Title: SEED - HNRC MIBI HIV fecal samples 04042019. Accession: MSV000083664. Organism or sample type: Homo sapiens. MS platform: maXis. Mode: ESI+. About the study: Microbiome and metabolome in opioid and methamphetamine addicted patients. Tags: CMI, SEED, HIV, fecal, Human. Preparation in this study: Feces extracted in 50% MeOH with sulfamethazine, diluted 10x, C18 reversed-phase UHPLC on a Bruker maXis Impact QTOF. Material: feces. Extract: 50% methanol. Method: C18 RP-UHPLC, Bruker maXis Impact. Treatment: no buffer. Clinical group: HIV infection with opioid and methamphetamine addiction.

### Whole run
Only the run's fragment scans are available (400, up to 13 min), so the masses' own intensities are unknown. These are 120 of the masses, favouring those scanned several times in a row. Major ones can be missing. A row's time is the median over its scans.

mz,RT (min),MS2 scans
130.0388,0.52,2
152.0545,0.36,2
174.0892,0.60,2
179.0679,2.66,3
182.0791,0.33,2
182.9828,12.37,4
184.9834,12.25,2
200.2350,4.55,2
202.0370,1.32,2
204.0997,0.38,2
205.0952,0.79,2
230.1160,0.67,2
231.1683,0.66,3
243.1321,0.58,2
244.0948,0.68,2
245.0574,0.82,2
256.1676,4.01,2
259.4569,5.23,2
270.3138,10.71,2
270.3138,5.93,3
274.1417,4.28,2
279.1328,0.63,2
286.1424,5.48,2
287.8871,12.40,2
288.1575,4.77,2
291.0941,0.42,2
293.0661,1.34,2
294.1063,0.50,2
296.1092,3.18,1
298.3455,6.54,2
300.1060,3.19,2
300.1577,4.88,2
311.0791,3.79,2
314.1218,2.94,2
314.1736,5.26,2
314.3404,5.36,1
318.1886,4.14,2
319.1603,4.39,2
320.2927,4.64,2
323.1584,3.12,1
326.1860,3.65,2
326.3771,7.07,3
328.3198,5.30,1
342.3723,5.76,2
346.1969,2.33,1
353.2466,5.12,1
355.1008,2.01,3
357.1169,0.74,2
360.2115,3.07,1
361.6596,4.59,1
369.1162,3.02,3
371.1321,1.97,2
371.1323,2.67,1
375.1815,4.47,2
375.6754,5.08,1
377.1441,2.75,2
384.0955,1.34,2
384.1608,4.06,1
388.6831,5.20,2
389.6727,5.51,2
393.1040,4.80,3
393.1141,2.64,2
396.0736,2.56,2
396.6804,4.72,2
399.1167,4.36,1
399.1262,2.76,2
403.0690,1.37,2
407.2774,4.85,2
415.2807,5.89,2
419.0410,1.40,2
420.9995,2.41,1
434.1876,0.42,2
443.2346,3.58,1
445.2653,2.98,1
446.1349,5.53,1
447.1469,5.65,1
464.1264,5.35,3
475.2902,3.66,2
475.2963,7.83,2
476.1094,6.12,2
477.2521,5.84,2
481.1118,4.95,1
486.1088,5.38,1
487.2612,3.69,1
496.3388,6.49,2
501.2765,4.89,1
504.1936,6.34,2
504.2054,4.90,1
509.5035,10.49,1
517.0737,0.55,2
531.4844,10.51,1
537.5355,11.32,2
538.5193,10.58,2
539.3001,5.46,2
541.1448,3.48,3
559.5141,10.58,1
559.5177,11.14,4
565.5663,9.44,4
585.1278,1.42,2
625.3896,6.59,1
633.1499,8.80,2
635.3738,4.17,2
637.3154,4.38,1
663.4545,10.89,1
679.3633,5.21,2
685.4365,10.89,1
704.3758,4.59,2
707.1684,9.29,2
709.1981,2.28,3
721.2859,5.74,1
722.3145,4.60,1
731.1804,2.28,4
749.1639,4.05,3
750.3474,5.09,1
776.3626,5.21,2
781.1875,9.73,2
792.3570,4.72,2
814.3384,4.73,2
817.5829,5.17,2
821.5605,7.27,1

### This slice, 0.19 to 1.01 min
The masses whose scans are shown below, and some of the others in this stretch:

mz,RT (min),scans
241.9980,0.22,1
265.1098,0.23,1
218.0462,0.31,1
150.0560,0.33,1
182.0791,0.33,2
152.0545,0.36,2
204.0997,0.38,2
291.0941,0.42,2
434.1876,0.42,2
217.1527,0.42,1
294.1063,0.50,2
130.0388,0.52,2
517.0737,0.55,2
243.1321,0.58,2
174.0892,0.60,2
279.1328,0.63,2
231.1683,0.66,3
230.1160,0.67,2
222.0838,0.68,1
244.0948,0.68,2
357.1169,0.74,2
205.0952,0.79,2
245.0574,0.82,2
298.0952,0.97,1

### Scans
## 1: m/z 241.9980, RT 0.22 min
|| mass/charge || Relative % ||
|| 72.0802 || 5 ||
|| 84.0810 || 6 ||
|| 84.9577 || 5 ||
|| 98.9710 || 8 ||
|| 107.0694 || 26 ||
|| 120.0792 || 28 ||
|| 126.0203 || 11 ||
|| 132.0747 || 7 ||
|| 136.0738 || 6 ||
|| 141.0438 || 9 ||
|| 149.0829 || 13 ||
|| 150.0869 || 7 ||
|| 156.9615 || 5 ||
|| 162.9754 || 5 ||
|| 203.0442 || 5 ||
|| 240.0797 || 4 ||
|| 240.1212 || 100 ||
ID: Reads as inorganic or metal-containing ion. This scan alone may not settle the call.

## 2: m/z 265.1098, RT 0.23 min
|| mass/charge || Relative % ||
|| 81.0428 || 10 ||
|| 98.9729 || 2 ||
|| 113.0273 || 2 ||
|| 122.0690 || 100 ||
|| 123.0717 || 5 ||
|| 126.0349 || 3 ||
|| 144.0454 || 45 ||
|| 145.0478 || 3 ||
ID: [M]+ of Thiamine (C12H17N4OS); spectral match. Cc1ncc(C[n+]2csc(CCO)c2C)c(=N)[nH]1. Belongs to Organoheterocyclic compounds > Diazines.
Peak formulas, by exact mass: 81.0428: C4H5N2+; 122.0690: C6H8N3+ from *Cc1cnc(C)[nH]c1=N; 126.0349: C6H8NS+; 144.0454: C6H10NOS+

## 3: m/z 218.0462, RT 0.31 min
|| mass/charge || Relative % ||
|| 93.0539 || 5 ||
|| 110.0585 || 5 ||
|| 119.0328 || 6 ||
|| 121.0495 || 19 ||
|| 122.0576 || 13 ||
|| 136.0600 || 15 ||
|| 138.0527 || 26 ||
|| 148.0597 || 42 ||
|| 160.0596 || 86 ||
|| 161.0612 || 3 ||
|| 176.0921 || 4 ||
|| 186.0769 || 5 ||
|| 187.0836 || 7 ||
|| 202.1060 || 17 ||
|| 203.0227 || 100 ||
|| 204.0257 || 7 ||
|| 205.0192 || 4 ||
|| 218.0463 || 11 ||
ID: Candidate ion formulas, none certain: C8H12NO4S+, score 0.61. Top candidate: [M+H]+ of C8H11NO4S. Assuming C8H12NO4S+: fragments: 160.0596 C6H10NO4+, 148.0597 C5H10NO4+, 138.0527 C7H8NO2+, 136.0600 C4H10NO4+, 122.0576 C7H8NO+, 121.0495 C4H9O4+, 119.0328 C4H7O4+, 110.0585 C6H8NO+, 93.0539 C3H9O3+.

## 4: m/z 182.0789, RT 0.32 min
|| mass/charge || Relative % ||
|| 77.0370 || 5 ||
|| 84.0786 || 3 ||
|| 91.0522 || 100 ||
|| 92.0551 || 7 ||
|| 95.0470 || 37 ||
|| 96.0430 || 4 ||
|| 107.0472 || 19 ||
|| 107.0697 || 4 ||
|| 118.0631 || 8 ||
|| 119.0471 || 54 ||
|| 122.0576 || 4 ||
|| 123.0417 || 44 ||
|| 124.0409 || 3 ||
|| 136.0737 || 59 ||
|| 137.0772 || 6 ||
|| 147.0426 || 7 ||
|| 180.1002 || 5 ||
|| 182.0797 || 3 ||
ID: Likely Tyrosine, NC(Cc1ccc(O)cc1)C(=O)O (C9H11NO3, [M+H]+). Class: Carboxylic acids and derivatives.
Peak formulas, by exact mass: 77.0370: C6H5+ phenyl; 91.0522: C7H7+ benzyl/tropylium; 95.0470: C6H7O+ from *c1ccc(O)cc1; 96.0430: C5H6NO+; 107.0472: C7H7O+ hydroxybenzyl; 118.0631: C8H8N+; 119.0471: C8H7O+; 123.0417: C7H7O2+; 136.0737: C8H10NO+ tyrosine immonium; 147.0426: C9H7O2+; 182.0797: C9H12NO3+ precursor
Candidates for C9H11NO3 [M+H]+, with the chance of each: Tyrosine, NC(Cc1ccc(O)cc1)C(=O)O 89%; other 11%

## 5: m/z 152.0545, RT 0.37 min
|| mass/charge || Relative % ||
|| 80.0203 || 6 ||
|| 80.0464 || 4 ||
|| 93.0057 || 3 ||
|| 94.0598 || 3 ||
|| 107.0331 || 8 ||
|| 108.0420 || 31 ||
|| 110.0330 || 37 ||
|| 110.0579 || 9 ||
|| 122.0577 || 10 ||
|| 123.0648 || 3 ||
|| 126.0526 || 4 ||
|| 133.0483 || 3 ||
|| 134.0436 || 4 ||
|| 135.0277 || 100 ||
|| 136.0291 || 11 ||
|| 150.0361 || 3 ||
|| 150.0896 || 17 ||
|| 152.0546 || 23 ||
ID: The ion is C5H6N5O+. Class: Imidazopyrimidines.
Peak formulas, by exact mass: 107.0331: C4H3N4+; 110.0330: C4H4N3O+; 134.0436: C5H4N5+; 135.0277: C5H3N4O+; 152.0546: C5H6N5O+ precursor

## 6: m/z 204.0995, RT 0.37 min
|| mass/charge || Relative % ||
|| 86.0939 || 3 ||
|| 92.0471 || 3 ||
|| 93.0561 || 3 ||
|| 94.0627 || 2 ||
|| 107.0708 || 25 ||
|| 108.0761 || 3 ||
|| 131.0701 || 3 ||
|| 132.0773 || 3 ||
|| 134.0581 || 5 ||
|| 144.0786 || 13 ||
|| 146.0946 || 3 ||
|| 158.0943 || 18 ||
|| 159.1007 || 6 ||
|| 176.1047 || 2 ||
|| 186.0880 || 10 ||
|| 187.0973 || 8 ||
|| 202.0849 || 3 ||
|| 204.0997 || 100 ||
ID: The ion is C12H14NO2+.
Peak formulas, by exact mass: 134.0581: C8H8NO+; 144.0786: C10H10N+; 146.0946: C10H12N+; 158.0943: C11H12N+; 176.1047: C11H14NO+; 186.0880: C12H12NO+; 204.0997: C12H14NO2+ precursor
Candidates for C12H13NO2 [M+H]+, with the chance of each: Cc1ccc(Cc2ccc(CO)o2)cn1 (in silico) 11%; other 89%

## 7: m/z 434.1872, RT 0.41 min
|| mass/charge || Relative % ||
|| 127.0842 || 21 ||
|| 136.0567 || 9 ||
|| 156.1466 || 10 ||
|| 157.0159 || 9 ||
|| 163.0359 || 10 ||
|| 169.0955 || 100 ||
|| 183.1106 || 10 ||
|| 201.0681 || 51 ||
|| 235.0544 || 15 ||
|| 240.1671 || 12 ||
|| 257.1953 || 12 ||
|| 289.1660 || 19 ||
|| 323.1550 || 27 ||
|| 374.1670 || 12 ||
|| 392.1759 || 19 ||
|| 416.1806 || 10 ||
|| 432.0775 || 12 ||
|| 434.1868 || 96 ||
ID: C17H32N5O4S2+; most likely C17H31N5O4S2 as [M+H]+. No structure assigned. This scan alone may not settle the call.
Peak formulas, by exact mass: 157.0159: C4H5N4OS+; 169.0955: C8H13N2O2+; 183.1106: C9H15N2O2+; 240.1671: C12H22N3O2+; 257.1953: C12H25N4O2+; 289.1660: C12H25N4O2S+; 323.1550: C12H27N4O2S2+; 374.1670: C15H28N5O2S2+; 392.1759: C15H30N5O3S2+; 434.1868: C17H32N5O4S2+ precursor

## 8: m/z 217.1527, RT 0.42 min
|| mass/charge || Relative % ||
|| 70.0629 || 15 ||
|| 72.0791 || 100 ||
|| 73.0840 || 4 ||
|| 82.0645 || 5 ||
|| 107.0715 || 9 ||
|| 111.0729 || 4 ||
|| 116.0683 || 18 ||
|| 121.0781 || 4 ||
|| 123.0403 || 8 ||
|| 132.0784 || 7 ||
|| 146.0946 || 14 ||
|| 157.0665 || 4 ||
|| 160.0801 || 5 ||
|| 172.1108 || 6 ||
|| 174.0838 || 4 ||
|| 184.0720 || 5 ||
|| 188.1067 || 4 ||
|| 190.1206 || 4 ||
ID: C10H21N2O3+; most likely C10H20N2O3 as [M+H]+. No structure assigned. Class: Carboxylic acids and derivatives. This scan alone may not settle the call.
Peak formulas, by exact mass: 72.0791: C4H10N+; 82.0645: C5H8N+; 116.0683: C5H10NO2+; 132.0784: C9H10N+; 146.0946: C10H12N+

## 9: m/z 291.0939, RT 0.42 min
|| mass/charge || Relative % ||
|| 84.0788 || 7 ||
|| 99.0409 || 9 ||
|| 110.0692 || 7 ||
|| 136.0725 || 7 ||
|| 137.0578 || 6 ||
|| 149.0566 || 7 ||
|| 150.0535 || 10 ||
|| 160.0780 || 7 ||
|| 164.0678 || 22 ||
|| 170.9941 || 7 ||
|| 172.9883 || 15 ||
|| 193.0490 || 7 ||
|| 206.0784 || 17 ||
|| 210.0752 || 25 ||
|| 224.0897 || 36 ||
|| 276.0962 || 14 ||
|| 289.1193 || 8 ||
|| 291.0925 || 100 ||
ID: Low-mass fragments fit 84.0788 C5H10N+. Possible markers: 84.0788 (lysine or pipecolate immonium).

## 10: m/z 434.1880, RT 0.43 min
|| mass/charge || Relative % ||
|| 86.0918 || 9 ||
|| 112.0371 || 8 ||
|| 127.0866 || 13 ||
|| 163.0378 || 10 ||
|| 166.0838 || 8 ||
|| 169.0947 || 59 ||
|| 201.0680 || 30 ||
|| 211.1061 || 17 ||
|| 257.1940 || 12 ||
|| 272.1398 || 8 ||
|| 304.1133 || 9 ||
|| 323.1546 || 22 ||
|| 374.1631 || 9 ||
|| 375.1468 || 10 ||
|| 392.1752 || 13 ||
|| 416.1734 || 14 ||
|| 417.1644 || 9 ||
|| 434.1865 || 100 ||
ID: C17H32N5O4S2+; most likely C17H31N5O4S2 as [M+H]+. No structure assigned. This scan alone may not settle the call.
Peak formulas, by exact mass: 127.0866: C6H11N2O+; 163.0378: C9H7O3+; 166.0838: C9H12NO2+; 169.0947: C8H13N2O2+; 211.1061: C10H15N2O3+; 257.1940: C12H25N4O2+; 272.1398: C12H22N3O2S+; 323.1546: C12H27N4O2S2+; 374.1631: C15H28N5O2S2+; 375.1468: C15H27N4O3S2+; 392.1752: C15H30N5O3S2+; 416.1734: C17H30N5O3S2+; 434.1865: C17H32N5O4S2+ precursor

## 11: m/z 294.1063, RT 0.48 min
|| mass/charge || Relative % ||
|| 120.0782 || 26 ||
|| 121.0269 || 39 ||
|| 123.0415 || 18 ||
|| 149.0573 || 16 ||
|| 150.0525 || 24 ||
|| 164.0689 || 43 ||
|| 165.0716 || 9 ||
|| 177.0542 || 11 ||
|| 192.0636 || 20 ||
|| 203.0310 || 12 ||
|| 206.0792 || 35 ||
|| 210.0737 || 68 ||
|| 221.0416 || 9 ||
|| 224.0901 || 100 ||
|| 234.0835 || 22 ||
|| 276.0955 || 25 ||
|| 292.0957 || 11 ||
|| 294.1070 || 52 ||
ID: Candidate ion formulas, none certain: C13H16N3O5+, score 0.31. Mass differences fit H2O to 276.0955, C2H4O2 to 234.0835.

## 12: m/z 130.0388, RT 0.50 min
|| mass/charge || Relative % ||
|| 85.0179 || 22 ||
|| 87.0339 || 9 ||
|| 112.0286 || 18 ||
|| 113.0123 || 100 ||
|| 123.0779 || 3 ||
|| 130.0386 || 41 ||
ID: Candidate ion formulas, none certain: C7H4N3+, score 0.16. Mass differences fit NH3 to 113.0123, H2O to 112.0286, CH3NO to 85.0179.

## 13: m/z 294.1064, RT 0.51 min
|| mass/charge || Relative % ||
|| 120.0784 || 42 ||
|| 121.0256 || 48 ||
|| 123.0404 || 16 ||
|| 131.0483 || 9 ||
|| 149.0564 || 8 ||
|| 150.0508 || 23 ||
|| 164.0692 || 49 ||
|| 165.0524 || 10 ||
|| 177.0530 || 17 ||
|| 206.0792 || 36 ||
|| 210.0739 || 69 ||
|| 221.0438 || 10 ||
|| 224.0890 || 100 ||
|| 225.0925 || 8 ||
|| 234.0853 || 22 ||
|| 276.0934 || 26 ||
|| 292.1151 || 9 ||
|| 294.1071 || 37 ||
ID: Candidate ion formulas, none certain: C13H16N3O5+, score 0.50. Top candidate: [M+H]+ of C13H15N3O5. Assuming C13H16N3O5+: fragments: 276.0934 C13H14N3O4+, 234.0853 C11H12N3O3+, 224.0890 C11H14NO4+, 221.0438 C11H9O5+, 210.0739 C10H12NO4+, 206.0792 C11H12NO3+, 177.0530 C10H9O3+, 165.0524 C9H9O3+, 164.0692 C9H10NO2+, 131.0483 C9H7O+, 120.0784 C8H10N+. Mass differences fit H2O to 276.0934, C2H4O2 to 234.0853.

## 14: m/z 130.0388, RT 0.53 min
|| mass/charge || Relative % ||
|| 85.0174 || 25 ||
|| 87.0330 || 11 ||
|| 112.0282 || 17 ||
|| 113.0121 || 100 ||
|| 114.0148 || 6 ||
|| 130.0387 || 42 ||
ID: Candidate ion formulas, none certain: C7H4N3+, score 0.16. Mass differences fit NH3 to 113.0121, H2O to 112.0282, HNCO to 87.0330, CH3NO to 85.0174.

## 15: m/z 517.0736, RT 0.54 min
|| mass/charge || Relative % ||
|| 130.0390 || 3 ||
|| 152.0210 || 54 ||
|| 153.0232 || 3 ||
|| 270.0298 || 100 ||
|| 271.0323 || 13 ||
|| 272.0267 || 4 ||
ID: Ion formula probably C16H20F2N6NaO6S2+. Class: Nucleoside and nucleotide analogues.

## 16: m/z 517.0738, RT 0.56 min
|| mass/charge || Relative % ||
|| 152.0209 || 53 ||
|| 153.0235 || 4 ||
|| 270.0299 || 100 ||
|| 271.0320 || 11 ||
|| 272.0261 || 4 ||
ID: Ion formula probably C16H20F2N6NaO6S2+. Class: Nucleoside and nucleotide analogues.

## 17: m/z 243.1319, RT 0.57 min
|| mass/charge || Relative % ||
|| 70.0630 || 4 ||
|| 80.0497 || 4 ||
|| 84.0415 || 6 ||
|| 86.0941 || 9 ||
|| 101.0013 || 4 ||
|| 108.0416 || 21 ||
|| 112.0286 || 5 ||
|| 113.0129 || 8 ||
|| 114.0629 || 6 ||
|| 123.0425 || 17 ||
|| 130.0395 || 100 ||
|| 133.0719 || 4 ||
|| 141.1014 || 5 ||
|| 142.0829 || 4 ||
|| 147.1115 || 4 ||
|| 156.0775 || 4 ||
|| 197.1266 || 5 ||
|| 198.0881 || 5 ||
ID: C11H19N2O4+; most likely C11H18N2O4 as [M+H]+. No structure assigned. This scan alone may not settle the call.
Peak formulas, by exact mass: 80.0497: C5H6N+; 123.0425: C7H7O2+; 141.1014: C7H13N2O+; 147.1115: C6H15N2O2+; 197.1266: C10H17N2O2+

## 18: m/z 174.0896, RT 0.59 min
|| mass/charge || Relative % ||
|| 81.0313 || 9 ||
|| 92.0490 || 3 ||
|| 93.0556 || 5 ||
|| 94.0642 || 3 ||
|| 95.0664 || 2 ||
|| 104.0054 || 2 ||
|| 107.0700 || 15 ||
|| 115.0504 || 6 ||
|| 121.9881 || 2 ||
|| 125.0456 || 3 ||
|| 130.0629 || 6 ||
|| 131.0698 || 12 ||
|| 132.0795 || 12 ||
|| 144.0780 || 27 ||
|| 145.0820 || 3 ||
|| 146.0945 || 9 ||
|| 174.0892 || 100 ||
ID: Mass differences fit CO to 146.0945, CH2O to 144.0780, C2H2O to 132.0795. Low-mass fragments fit 132.0795 C9H10N+, 94.0642 C6H8N+, 92.0490 C6H6N+.

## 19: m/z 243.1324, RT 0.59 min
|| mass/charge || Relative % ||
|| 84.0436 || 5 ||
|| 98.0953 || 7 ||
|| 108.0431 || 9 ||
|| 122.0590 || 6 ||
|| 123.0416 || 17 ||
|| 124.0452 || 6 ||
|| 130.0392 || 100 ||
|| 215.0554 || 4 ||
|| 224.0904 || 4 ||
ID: Ion formula probably C11H19N2O4+. This scan alone may not settle the call.
Peak formulas, by exact mass: 84.0436: C4H6NO+; 98.0953: C6H12N+; 108.0431: C6H6NO+; 122.0590: C7H8NO+; 123.0416: C7H7O2+

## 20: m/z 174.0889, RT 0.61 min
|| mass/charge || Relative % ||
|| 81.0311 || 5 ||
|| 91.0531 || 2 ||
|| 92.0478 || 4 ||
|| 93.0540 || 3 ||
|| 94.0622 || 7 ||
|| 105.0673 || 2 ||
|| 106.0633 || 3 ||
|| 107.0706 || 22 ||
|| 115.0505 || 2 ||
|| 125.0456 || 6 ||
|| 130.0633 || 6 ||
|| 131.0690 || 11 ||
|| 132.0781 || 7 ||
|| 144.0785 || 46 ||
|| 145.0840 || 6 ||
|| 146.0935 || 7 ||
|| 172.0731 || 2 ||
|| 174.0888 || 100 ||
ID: Mass differences fit CO to 146.0935, CH2O to 144.0785, C2H2O to 132.0781.

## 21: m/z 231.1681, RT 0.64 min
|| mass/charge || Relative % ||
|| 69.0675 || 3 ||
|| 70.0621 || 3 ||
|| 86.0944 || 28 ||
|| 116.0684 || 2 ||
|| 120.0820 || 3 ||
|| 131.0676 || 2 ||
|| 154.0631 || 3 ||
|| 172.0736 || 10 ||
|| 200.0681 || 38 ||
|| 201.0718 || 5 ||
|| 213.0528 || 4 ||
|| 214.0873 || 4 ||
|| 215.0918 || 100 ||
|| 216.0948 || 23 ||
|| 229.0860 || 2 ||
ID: The ion is C11H23N2O3+. This scan alone may not settle the call. Some main peaks are unassigned, so the spectrum may be mixed.

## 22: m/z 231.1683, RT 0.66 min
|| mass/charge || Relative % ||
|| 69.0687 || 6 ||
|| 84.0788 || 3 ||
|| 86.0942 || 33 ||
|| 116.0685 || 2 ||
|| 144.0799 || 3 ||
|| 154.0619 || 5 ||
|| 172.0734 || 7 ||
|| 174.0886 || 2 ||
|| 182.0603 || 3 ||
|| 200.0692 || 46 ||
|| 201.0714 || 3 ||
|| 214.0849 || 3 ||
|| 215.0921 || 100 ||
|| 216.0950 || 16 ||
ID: The ion is C11H23N2O3+. This scan alone may not settle the call. Some main peaks are unassigned, so the spectrum may be mixed.

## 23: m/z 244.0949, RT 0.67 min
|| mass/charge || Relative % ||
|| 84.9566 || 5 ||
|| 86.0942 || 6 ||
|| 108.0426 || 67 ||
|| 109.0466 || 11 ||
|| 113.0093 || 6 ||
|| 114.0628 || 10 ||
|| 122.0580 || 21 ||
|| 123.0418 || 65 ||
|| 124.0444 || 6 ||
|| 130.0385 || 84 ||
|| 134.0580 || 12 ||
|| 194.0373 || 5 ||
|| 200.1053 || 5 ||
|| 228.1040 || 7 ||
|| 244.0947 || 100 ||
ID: C14H14NO3+; most likely C14H13NO3 as [M+H]+. No structure assigned. This scan alone may not settle the call.
Peak formulas, by exact mass: 108.0426: C6H6NO+; 122.0580: C7H8NO+; 123.0418: C7H7O2+; 134.0580: C8H8NO+; 200.1053: C13H14NO+; 244.0947: C14H14NO3+ precursor

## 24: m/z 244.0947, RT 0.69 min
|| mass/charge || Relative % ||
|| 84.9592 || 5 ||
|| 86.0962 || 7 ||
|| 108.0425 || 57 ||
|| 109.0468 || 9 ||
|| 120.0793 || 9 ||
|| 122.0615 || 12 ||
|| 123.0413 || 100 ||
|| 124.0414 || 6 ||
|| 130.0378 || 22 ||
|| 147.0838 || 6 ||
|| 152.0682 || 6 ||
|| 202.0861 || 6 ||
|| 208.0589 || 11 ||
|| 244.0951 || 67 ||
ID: Ion formula probably C14H14NO3+. This scan alone may not settle the call.

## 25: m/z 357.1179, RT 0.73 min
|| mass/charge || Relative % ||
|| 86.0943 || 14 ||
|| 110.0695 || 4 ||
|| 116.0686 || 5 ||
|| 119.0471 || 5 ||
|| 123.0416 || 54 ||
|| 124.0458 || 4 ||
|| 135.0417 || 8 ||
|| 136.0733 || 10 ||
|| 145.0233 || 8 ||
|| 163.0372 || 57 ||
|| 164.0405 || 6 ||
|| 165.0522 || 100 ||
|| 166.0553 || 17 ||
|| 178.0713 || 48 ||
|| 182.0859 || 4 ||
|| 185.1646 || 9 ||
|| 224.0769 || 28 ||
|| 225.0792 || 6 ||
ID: Low-mass fragments fit 116.0686 C5H10NO2+, 86.0943 C5H12N+.

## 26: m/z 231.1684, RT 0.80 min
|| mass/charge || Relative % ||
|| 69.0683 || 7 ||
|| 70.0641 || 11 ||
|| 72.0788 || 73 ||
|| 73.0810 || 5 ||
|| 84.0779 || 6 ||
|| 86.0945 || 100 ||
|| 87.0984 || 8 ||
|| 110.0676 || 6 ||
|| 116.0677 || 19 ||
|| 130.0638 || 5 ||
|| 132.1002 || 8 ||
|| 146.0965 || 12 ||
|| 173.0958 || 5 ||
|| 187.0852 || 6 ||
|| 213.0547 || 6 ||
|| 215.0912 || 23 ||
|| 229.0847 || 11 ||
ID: [M+H]+ of C11H22N2O3; a weak lead is H-Ile-Val-OH, CCC(C)C(N)C(=O)NC(C(=O)O)C(C)C or something close to it. Class: Carboxylic acids and derivatives. This scan alone may not settle the call.
Peak formulas, by exact mass: 69.0683: C5H9+; 70.0641: C4H8N+; 72.0788: C4H10N+; 86.0945: C5H12N+; 132.1002: C6H14NO2+
Candidates for C11H22N2O3 [M+H]+, with the chance of each: H-Ile-Val-OH, CCC(C)C(N)C(=O)NC(C(=O)O)C(C)C 10%; Leucylvaline, CC(C)CC(N)C(=O)NC(C(=O)O)C(C)C 8%; other 82%

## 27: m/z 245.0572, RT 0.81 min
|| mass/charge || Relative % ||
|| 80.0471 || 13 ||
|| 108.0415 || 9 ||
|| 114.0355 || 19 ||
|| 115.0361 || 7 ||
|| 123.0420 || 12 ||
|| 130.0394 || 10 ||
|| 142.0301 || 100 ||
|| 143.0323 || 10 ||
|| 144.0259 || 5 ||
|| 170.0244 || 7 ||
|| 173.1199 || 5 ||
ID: C9H13N2O4S+; most likely C9H12N2O4S as [M+H]+. No structure assigned. Class: Carboxylic acids and derivatives.
Peak formulas, by exact mass: 114.0355: C5H8NS+; 123.0420: C7H7O2+; 142.0301: C6H8NOS+; 170.0244: C7H8NO2S+
Candidates for C9H12N2O4S [M+H]+, with the chance of each: O=C(O)CNC(=O)C1CSC2CCC(=O)N21 (in silico) 10%; O=C(O)CNC(=O)C12CCC(=O)N1CCS2 (in silico) 5%; other 85%

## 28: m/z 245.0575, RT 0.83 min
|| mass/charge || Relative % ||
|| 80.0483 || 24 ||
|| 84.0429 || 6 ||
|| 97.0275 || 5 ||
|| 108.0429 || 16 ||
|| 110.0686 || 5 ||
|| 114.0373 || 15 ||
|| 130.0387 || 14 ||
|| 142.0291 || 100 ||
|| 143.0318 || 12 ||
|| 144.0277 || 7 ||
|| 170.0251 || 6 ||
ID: C9H13N2O4S+; most likely C9H12N2O4S as [M+H]+. No structure assigned.

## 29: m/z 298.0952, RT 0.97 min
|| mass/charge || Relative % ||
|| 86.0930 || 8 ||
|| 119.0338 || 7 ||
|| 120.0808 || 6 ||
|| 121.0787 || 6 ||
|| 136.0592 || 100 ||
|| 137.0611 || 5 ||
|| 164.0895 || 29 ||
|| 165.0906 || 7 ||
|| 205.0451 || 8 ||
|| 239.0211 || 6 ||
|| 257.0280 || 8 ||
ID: C11H16N5O3S+; most likely C11H15N5O3S as [M+H]+. No structure assigned.
Peak formulas, by exact mass: 119.0338: C5H3N4+; 120.0808: C8H10N+; 136.0592: C5H6N5+; 239.0211: C8H7N4O3S+
Candidates for C11H15N5O3S [M+H]+, with the chance of each: 5'-methylthioadenosine, CSCC1OC(n2cnc3c(N)ncnc32)C(O)C1O 26%; CC1(n2cnc3c(N)ncnc32)OC(CO)C(O)C1S 3%; other 71%

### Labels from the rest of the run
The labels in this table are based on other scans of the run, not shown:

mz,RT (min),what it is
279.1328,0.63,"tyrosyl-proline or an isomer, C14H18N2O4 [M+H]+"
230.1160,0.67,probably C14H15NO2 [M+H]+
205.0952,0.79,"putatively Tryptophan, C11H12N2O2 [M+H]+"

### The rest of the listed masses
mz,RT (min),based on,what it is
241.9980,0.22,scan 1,probably an inorganic or metal-containing ion
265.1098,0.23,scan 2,"putatively Thiamine, C12H17N4OS [M]+"
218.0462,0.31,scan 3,unlabelled
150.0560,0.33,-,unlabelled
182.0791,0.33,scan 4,"likely Tyrosine, C9H11NO3 [M+H]+"
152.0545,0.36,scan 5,C5H6N5O+
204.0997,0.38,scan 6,C12H14NO2+
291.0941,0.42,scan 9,unlabelled
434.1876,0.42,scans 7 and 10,probably C17H31N5O4S2 [M+H]+
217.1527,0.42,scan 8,probably C10H20N2O3 [M+H]+
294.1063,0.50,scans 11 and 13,unlabelled
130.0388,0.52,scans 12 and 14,unlabelled
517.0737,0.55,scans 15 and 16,tentatively C16H20F2N6NaO6S2+
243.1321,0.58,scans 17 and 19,probably C11H18N2O4 [M+H]+
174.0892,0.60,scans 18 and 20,unlabelled
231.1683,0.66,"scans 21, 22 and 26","tentatively H-Ile-Val-OH or an isomer, C11H22N2O3 [M+H]+"
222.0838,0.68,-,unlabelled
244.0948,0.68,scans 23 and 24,probably C14H13NO3 [M+H]+
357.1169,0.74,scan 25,unlabelled
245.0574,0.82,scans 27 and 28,probably C9H12N2O4S [M+H]+
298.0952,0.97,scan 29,probably C11H15N5O3S [M+H]+